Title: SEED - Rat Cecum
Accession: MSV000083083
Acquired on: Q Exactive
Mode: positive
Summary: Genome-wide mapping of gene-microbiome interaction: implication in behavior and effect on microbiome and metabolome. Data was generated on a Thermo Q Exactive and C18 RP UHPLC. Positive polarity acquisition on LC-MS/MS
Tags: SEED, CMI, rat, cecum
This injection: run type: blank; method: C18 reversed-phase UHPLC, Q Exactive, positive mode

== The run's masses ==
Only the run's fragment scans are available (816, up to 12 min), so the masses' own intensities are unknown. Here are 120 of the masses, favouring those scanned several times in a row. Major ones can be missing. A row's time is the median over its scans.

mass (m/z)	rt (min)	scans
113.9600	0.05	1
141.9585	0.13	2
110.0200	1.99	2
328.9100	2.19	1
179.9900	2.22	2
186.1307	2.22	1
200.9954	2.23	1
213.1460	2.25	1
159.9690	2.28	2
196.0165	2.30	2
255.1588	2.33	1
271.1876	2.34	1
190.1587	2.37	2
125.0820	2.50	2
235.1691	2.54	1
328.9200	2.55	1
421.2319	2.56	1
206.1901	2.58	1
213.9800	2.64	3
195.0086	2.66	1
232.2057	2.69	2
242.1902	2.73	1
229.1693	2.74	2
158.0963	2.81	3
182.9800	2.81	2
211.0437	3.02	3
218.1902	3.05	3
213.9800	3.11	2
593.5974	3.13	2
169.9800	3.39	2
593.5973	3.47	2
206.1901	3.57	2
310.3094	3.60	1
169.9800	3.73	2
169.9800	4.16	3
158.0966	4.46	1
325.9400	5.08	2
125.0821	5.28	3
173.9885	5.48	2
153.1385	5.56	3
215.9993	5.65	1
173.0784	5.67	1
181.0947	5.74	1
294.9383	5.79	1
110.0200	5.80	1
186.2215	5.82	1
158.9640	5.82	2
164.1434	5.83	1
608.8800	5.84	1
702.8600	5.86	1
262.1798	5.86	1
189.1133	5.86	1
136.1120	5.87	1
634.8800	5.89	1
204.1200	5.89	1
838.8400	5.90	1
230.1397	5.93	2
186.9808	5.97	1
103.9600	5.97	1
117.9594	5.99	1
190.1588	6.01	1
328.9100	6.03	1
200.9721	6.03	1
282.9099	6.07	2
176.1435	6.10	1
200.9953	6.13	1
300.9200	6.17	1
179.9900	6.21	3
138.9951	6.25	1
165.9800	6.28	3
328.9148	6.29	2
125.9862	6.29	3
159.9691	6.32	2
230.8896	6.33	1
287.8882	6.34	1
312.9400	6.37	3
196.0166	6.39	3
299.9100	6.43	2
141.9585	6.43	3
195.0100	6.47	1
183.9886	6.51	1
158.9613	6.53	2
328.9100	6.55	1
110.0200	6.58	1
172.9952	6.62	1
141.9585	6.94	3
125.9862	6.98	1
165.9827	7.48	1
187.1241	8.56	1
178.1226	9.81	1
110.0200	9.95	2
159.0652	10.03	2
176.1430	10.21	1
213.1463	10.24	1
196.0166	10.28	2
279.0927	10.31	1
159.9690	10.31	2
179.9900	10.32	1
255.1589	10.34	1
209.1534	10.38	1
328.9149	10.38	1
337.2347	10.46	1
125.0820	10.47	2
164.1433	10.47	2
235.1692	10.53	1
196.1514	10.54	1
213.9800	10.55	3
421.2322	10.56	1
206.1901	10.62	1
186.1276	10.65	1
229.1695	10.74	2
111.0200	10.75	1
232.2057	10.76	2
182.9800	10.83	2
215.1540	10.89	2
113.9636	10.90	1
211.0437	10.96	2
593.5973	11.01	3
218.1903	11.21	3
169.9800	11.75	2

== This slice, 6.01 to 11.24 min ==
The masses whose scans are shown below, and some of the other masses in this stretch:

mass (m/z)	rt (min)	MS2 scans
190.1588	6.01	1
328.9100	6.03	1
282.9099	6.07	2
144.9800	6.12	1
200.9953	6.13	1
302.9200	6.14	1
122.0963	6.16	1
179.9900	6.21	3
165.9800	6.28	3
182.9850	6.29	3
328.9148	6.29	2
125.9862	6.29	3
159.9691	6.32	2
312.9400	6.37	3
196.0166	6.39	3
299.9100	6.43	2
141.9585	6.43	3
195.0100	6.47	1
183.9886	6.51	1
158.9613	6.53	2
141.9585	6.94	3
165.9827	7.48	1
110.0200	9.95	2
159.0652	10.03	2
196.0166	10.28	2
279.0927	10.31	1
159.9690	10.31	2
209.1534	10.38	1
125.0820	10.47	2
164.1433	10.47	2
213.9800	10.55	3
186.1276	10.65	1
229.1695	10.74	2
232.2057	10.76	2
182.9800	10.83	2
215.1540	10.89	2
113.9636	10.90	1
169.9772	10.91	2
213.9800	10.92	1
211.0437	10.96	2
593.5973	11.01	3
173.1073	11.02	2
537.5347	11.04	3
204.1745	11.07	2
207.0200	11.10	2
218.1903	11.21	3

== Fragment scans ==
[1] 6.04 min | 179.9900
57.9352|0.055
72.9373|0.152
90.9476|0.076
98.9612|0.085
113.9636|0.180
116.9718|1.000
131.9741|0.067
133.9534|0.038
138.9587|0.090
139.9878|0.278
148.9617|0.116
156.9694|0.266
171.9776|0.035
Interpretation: Likely inorganic or metal-containing ion.

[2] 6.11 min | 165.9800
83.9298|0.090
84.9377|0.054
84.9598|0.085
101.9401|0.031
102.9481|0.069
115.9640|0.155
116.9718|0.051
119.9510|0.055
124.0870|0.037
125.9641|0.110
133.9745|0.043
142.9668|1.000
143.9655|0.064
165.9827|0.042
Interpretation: Likely inorganic or metal-containing ion.

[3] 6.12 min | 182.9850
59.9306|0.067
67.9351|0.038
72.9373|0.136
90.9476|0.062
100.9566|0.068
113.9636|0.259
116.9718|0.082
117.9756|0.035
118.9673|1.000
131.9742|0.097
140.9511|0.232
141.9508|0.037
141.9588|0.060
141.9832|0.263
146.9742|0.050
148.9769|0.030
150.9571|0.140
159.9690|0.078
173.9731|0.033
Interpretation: Likely inorganic or metal-containing ion.

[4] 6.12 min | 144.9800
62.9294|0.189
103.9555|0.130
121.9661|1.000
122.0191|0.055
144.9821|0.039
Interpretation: Likely inorganic or metal-containing ion.

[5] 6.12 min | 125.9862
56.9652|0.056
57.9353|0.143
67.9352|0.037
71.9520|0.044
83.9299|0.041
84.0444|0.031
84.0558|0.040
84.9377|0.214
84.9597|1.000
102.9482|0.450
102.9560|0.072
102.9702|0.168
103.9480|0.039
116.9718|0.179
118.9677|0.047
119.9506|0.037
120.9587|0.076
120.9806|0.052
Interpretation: Likely inorganic or metal-containing ion.

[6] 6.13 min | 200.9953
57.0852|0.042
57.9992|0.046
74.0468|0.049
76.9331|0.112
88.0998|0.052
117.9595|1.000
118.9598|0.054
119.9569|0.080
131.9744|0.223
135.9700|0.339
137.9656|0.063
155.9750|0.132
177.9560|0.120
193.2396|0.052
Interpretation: Likely inorganic or metal-containing ion.

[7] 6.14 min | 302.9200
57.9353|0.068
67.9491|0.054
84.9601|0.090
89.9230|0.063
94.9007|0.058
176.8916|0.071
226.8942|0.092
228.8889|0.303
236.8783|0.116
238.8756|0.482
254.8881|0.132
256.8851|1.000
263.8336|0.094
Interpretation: Likely inorganic or metal-containing ion.

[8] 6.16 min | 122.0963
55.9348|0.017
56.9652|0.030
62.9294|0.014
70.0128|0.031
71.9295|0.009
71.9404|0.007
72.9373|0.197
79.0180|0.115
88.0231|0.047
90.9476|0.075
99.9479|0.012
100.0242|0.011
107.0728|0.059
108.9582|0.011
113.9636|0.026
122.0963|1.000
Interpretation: Ion formula probably C8H12N+. This spectrum alone may not be enough to confirm it.

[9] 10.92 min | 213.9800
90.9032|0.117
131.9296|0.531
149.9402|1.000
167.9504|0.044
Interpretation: Likely inorganic or metal-containing ion.

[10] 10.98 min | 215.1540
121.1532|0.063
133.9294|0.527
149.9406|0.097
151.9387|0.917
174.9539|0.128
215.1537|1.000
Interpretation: Likely inorganic or metal-containing ion.

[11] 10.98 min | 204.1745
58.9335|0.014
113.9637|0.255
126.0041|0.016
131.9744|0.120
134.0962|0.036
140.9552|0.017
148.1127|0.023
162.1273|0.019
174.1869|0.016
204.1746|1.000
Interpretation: Ion formula probably C14H22N+. This spectrum alone may not be enough to confirm it.

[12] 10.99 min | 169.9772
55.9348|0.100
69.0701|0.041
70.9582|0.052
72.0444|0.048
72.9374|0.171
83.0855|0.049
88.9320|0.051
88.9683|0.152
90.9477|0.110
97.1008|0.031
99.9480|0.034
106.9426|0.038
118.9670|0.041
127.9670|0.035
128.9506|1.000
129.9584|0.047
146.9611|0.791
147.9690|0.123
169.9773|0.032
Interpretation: Likely inorganic or metal-containing ion.

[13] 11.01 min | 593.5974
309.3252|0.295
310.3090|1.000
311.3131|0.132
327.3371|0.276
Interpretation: Tentatively CCCCCCCCCCCCCCCCCC(=O)NCCNC(=O)CCCCCCCCCCCCCCCCC or a related isomer (C38H76N2O2, [M+H]+).
Chance of each structure for C38H76N2O2 [M+H]+:
CCCCCCCCCCCCCCCCCC(=O)NCCNC(=O)CCCCCCCCCCCCCCCCC: 44%
none of these: 56%
Assigned peaks:
309.3252: C20H41N2+
310.3090: C20H40NO+
327.3371: C20H43N2O+

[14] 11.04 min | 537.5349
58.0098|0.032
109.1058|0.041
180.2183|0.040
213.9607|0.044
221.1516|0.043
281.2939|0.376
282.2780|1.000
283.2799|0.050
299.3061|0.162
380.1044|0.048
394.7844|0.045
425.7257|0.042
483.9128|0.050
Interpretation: Tentatively N-[2-(hexadecanoylamino)ethyl]hexadecanamide, CCCCCCCCCCCCCCCC(=O)NCCNC(=O)CCCCCCCCCCCCCCC or a related isomer (C34H68N2O2, [M+H]+). This scan alone may not settle the call.
Assigned peaks:
281.2939: C18H37N2+
282.2780: C18H36NO+
299.3061: C18H39N2O+

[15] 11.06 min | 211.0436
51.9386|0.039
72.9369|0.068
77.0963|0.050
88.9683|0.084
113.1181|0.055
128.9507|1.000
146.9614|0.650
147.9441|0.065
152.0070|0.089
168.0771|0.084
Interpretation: Likely inorganic or metal-containing ion.

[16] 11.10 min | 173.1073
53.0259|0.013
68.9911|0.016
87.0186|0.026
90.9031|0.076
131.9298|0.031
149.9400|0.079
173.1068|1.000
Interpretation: Likely inorganic or metal-containing ion.

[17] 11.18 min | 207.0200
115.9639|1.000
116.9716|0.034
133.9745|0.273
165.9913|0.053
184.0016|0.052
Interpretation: Likely inorganic or metal-containing ion. This scan alone may not settle the call.

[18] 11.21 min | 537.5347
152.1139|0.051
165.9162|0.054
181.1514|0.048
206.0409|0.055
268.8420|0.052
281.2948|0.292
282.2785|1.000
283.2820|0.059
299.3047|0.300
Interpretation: Tentatively N-[2-(hexadecanoylamino)ethyl]hexadecanamide, CCCCCCCCCCCCCCCC(=O)NCCNC(=O)CCCCCCCCCCCCCCC or a related isomer (C34H68N2O2, [M+H]+).
Chance of each structure for C34H68N2O2 [M+H]+:
N-[2-(hexadecanoylamino)ethyl]hexadecanamide, CCCCCCCCCCCCCCCC(=O)NCCNC(=O)CCCCCCCCCCCCCCC: 39%
none of these: 61%
Assigned peaks:
281.2948: C18H37N2+
282.2785: C18H36NO+
299.3047: C18H39N2O+

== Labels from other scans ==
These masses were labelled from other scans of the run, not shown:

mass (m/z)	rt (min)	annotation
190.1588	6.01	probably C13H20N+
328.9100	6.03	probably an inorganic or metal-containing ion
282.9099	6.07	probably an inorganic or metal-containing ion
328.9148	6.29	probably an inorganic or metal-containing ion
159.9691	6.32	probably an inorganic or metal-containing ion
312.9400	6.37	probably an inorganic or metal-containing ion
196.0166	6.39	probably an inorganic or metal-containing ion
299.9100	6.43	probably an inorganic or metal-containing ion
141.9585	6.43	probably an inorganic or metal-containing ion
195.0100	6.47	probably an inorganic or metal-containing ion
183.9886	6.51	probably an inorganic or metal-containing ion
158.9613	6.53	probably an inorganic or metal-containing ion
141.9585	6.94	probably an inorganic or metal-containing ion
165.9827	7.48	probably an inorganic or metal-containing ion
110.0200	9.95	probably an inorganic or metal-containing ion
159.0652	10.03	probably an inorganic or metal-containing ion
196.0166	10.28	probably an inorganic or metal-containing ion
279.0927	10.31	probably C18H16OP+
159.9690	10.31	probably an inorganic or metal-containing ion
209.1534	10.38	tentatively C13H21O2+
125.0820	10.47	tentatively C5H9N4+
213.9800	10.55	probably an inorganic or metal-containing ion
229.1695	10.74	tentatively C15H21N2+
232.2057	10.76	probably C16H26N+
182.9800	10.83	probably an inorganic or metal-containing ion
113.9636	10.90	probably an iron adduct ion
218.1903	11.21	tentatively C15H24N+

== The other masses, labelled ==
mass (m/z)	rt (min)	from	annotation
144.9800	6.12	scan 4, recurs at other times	probably an inorganic or metal-containing ion (perhaps background, or a peak's tail)
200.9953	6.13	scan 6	probably an inorganic or metal-containing ion
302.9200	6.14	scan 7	probably an inorganic or metal-containing ion
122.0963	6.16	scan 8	tentatively C8H12N+
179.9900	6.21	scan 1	probably an inorganic or metal-containing ion
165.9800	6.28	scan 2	probably an inorganic or metal-containing ion
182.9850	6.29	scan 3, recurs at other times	probably an inorganic or metal-containing ion (perhaps background, or a peak's tail)
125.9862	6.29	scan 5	probably an inorganic or metal-containing ion
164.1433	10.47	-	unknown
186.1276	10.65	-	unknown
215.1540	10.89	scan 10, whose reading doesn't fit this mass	unknown
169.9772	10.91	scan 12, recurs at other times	probably an inorganic or metal-containing ion (perhaps background, or a peak's tail)
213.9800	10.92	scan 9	probably an inorganic or metal-containing ion
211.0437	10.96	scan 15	probably an inorganic or metal-containing ion
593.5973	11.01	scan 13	tentatively CCCCCCCCCCCCCCCCCC(=O)NCCNC(=O)CCCCCCCCCCCCCCCCC or an isomer, C38H76N2O2 [M+H]+, usually a lab contaminant
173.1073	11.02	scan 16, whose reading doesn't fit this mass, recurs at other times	unknown (perhaps background, or a peak's tail)
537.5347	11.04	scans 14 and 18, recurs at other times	tentatively N-[2-(hexadecanoylamino)ethyl]hexadecanamide or an isomer, C34H68N2O2 [M+H]+, usually a lab contaminant (perhaps background, or a peak's tail)
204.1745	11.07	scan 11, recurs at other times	tentatively C14H22N+ (perhaps background, or a peak's tail)
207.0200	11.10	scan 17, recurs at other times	probably an inorganic or metal-containing ion (perhaps background, or a peak's tail)